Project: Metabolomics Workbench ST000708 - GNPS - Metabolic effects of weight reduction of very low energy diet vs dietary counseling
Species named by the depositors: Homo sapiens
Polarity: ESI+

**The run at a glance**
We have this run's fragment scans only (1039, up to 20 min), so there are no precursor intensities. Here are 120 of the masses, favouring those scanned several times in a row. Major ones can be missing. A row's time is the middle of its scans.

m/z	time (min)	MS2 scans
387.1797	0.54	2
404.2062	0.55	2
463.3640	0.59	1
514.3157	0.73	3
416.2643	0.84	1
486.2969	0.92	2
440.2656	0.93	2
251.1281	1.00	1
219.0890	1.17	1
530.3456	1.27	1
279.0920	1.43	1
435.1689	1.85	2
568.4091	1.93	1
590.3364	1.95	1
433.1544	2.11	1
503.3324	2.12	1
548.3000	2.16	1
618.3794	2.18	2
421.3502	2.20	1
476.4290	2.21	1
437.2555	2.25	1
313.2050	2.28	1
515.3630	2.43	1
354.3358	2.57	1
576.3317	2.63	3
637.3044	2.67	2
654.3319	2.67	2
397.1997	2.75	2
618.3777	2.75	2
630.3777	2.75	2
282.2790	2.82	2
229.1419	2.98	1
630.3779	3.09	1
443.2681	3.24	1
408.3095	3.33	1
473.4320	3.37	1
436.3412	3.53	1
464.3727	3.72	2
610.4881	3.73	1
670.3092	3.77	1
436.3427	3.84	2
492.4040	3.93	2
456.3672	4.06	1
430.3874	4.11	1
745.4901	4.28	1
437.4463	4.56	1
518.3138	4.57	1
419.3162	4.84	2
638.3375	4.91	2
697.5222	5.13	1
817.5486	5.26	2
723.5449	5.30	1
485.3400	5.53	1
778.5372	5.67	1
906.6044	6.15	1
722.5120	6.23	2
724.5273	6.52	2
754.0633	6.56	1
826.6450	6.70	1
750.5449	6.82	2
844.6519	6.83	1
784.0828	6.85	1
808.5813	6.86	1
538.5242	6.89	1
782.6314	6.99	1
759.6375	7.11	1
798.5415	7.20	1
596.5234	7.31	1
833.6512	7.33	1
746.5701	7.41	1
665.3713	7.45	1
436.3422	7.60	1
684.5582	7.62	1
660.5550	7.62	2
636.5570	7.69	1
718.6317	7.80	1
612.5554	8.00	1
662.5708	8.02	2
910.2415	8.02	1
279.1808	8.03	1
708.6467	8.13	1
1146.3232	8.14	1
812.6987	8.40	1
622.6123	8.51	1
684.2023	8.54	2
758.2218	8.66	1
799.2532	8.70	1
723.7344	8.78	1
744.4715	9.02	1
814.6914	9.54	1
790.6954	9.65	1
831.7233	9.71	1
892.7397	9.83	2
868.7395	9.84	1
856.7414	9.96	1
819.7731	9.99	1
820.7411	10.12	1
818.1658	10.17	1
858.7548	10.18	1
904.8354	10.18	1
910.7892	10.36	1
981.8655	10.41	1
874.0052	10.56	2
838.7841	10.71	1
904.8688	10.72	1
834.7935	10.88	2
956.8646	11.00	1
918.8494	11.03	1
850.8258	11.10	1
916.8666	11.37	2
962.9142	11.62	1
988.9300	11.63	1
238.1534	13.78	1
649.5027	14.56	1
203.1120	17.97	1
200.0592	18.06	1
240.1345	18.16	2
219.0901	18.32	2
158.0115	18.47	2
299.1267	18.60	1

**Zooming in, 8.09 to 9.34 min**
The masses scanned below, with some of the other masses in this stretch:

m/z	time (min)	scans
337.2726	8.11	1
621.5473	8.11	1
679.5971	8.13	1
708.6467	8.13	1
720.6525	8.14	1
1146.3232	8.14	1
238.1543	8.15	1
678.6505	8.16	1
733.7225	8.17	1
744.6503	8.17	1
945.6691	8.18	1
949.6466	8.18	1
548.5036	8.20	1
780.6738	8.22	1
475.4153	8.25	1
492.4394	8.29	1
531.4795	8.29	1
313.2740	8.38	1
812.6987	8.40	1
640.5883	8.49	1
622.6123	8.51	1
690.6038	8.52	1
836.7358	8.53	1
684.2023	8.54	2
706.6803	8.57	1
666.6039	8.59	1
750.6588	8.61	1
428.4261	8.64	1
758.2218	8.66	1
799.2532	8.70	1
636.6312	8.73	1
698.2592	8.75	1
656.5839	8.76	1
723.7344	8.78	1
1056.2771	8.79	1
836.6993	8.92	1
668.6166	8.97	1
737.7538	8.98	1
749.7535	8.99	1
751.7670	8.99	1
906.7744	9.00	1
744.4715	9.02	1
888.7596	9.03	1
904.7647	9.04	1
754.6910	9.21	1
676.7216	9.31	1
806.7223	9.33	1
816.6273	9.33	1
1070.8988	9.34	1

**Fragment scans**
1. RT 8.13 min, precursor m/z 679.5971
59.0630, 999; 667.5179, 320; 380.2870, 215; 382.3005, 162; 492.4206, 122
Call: Tentative composition C41H79N2O5+. Another ion of the same compound would help confirm this.

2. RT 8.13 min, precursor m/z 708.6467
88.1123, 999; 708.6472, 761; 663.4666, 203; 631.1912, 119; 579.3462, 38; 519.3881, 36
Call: By mass alone: 88.1123 C5H14N+. Ranked ion formulas (unconfirmed): C51H82N+, score 0.08.

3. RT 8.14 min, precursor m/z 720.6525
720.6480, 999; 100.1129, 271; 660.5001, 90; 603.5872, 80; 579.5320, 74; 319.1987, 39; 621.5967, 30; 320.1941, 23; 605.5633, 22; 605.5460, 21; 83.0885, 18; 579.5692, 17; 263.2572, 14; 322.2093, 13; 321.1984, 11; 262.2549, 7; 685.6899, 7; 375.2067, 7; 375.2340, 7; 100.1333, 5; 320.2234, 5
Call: Tentative composition C45H86NO5+.
Structure candidates for C45H85NO5 [M+H]+, most likely first: CCCCCCCCC=CCCCCCCCC(=O)OCC(COCCN(CC)CC)OC(=O)CCCCCCCC=CCCCCCCCC, p=25%; something else, p=75%
Assigned peaks: 100.1129: C6H14N+; 579.5320: C37H71O4+; 579.5692: C38H75O3+; 603.5872: C44H75+; 605.5460: C39H73O4+; 605.5633: C43H73O+; 621.5967: C44H77O+; 720.6480: C45H86NO5+ (precursor)

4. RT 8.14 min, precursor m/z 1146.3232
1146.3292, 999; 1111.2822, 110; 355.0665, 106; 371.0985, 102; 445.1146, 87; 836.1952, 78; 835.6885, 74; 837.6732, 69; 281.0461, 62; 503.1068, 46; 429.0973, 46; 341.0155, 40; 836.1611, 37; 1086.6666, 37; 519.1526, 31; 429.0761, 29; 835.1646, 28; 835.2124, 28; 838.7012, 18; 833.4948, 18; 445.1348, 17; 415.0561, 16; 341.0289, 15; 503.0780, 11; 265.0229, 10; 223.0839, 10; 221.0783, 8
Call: Likely siloxane background ion. A better scan would help confirm this.

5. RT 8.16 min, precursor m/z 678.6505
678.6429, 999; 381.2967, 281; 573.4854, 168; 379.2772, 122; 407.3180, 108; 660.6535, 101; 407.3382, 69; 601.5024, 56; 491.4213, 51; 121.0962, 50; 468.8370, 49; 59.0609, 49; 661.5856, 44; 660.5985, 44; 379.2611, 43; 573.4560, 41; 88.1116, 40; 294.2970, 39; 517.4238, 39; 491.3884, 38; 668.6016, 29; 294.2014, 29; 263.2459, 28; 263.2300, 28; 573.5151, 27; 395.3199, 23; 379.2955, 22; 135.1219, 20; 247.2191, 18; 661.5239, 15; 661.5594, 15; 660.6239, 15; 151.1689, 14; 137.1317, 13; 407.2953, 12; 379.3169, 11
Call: By mass alone: 121.0962 C4H13N2O2+, 88.1116 C5H14N+, 59.0609 C2H7N2+.

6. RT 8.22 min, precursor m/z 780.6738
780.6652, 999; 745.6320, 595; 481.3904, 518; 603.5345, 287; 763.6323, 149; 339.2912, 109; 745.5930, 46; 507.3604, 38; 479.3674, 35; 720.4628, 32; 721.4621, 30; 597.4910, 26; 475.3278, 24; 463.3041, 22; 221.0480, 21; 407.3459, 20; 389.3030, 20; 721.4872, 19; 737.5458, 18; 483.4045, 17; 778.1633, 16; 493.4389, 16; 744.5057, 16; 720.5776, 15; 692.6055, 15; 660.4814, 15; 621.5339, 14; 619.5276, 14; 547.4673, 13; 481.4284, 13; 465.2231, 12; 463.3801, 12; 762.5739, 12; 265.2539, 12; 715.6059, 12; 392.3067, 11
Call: Tentative composition C47H90NO7+.
Assigned peaks: 481.3904: C29H53O5+; 603.5345: C39H71O4+; 745.6320: C47H85O6+ loss of H2O + NH3; 780.6652: C47H90NO7+ (precursor)

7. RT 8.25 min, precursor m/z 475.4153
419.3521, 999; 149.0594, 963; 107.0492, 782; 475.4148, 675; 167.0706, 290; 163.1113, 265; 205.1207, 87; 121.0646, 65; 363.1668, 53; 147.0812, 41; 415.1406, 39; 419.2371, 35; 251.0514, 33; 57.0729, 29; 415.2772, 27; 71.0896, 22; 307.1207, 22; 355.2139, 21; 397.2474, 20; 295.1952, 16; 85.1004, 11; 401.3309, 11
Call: [M+H]+ of C31H54O3; a weak lead is octadecyl 3-(3-tert-butyl-4-hydroxyphenyl)propanoate, CCCCCCCCCCCCCCCCCCOC(=O)CCc1ccc(O)c(C(C)(C)C)c1 or something close to it. Class: Fatty Acyls.
Assigned peaks: 107.0492: C7H7O+; 121.0646: C8H9O+; 147.0812: C10H11O+; 149.0594: C9H9O2+; 163.1113: C11H15O+; 167.0706: C9H11O3+; 419.3521: C27H47O3+ loss of C4H8; 475.4148: C31H55O3+ (precursor)

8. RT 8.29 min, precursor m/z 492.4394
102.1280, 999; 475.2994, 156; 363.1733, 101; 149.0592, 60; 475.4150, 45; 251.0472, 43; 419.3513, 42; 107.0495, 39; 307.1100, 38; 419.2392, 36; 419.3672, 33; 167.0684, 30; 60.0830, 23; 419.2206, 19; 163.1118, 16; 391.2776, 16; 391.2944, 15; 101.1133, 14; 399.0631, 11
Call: Comes out with scan 7, and the two masses fit one molecule, C31H54O3, as [M+H]+ there and [M+NH4]+ here. The ion is then C31H58NO3+.
Assigned peaks: 149.0592: C9H9O2+; 419.3513: C27H47O3+ loss of C4H11N; 475.4150: C31H55O3+ loss of NH3

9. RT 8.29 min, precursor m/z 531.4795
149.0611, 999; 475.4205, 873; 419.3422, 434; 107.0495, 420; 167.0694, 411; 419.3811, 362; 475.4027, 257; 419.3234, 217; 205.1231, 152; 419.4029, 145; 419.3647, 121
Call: Composition C35H63O3+; not identified further. A better scan would help confirm this.

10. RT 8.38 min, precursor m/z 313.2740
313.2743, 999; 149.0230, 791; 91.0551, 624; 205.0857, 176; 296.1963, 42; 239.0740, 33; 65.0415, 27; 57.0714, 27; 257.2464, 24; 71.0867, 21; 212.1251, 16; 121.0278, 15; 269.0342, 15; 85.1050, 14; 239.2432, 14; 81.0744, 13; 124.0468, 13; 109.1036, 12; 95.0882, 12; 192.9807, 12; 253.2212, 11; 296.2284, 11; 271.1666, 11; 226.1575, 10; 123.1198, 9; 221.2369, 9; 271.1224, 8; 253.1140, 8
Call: Composition C19H37O3+; not identified further. A better scan would help confirm this.

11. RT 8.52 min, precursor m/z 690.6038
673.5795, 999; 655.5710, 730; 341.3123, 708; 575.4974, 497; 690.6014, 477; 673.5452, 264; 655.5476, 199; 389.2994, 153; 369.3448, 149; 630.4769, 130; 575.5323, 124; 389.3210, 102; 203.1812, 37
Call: Tentative composition C43H80NO5+. A better scan would help confirm this.

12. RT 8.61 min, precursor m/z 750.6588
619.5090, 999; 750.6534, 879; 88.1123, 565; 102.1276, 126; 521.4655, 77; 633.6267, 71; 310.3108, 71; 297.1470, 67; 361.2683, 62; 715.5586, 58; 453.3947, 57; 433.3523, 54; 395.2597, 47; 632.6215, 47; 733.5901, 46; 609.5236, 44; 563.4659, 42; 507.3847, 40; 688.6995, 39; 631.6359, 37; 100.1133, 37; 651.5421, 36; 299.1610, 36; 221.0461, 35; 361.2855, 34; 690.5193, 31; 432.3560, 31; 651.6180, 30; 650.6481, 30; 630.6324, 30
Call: By mass alone: 102.1276 C6H16N+, 88.1123 C5H14N+.

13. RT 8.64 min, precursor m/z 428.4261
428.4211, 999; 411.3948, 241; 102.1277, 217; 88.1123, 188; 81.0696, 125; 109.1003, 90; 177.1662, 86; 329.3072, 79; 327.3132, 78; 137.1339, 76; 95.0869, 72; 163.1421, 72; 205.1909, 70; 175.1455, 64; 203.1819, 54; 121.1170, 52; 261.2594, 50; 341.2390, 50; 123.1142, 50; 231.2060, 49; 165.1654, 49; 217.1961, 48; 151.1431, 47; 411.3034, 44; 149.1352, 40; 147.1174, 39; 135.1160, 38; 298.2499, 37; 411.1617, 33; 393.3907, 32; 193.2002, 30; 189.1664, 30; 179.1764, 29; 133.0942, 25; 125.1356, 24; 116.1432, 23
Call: By mass alone: 147.1174 C11H15+, 135.1160 C10H15+, 116.1432 C7H18N+, 109.1003 C8H13+, 102.1277 C6H16N+, 88.1123 C5H14N+, 81.0696 C6H9+.

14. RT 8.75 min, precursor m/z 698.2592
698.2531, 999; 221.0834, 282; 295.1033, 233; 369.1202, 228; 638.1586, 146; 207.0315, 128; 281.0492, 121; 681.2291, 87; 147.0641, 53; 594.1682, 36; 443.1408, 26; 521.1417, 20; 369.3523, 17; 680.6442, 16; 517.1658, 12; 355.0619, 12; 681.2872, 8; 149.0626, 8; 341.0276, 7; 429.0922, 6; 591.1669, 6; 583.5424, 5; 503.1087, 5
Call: Likely siloxane background ion.

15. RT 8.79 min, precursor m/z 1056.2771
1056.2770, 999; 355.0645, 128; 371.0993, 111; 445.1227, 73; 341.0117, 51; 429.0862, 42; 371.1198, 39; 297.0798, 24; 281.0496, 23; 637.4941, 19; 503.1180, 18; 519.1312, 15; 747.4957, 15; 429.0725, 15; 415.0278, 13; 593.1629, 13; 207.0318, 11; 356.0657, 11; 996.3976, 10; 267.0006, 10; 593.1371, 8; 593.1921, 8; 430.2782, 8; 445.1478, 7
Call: Likely siloxane background ion.

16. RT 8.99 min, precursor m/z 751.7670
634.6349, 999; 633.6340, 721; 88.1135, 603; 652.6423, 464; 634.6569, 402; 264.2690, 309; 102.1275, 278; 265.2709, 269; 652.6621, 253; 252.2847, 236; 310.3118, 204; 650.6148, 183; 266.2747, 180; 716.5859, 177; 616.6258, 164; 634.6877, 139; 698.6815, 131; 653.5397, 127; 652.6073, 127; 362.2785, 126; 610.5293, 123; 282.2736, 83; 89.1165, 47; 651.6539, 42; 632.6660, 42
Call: A weak lead: Cer 48:1;O2, C48H95NO3, [M+NH4]+.

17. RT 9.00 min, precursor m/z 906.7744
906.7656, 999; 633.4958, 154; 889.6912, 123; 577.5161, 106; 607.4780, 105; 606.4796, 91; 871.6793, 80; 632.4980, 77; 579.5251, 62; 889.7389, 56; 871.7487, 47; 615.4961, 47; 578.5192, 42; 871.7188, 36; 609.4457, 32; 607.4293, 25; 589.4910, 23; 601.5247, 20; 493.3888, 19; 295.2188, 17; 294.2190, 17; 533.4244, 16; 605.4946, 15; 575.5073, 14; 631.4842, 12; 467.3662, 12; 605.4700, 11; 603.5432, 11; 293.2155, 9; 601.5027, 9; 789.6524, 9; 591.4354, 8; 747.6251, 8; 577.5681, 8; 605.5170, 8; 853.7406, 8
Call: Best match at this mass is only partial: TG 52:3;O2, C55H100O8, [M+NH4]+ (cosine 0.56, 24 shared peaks).

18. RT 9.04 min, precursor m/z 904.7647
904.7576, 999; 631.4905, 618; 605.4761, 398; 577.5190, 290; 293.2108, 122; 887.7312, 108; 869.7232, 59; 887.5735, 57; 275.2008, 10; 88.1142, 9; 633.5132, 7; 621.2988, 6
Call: Tentative composition C55H102NO8+.
Assigned peaks: 293.2108: C18H29O3+; 577.5190: C37H69O4+; 605.4761: C37H65O6+; 631.4905: C39H67O6+; 869.7232: C55H97O7+ loss of H2O + NH3; 887.7312: C55H99O8+ loss of NH3; 904.7576: C55H102NO8+ (precursor)

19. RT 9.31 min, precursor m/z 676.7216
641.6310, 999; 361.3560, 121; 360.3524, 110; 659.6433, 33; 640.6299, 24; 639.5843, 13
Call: Likely inorganic or metal-containing ion.

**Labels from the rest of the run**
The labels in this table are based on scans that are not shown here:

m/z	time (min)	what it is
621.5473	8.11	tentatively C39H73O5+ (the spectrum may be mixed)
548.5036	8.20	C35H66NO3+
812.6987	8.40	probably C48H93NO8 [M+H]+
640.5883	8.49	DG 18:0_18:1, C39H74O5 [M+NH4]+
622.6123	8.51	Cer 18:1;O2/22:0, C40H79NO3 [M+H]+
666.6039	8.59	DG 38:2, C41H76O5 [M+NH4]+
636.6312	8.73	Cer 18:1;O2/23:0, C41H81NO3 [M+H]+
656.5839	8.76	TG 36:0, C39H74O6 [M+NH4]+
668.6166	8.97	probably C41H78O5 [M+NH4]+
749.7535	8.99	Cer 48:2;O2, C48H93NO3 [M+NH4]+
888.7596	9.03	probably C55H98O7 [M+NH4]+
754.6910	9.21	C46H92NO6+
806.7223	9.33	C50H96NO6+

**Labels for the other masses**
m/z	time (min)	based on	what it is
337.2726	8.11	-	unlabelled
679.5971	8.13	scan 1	tentatively C41H79N2O5+
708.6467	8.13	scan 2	unlabelled
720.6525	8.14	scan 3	tentatively C45H86NO5+
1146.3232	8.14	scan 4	probably a siloxane background ion
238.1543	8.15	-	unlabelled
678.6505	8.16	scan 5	unlabelled
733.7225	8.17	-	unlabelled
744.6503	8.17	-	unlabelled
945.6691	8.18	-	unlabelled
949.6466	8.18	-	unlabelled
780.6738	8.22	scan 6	tentatively C47H90NO7+
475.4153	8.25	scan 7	tentatively octadecyl 3-(3-tert-butyl-4-hydroxyphenyl)propanoate or an isomer, C31H54O3 [M+H]+, usually a lab contaminant
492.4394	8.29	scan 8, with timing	probably [M+NH4]+ of the molecule that gives 475.4153 (C31H54O3), usually a lab contaminant
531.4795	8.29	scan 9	probably C35H63O3+
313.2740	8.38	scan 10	probably C19H37O3+
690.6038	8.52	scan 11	tentatively C43H80NO5+
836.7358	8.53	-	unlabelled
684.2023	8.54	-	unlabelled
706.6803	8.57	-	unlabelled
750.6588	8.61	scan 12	unlabelled
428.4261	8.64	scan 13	unlabelled
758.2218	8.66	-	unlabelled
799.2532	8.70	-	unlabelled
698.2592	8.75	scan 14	probably a siloxane background ion
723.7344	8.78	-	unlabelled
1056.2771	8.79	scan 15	probably a siloxane background ion
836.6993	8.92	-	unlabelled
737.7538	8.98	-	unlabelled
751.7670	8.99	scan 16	tentatively Cer 48:1;O2, C48H95NO3 [M+NH4]+
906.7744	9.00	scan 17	unlabelled
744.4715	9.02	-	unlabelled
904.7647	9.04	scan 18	tentatively C55H102NO8+
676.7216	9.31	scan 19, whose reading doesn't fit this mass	unlabelled
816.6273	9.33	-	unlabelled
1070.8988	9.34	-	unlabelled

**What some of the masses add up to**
- At 8.25 min, 2 masses probably come from one molecule, tentatively octadecyl 3-(3-tert-butyl-4-hydroxyphenyl)propanoate or an isomer (C31H54O3), usually a lab contaminant: 475.4153 [M+H]+ and 492.4394 [M+NH4]+.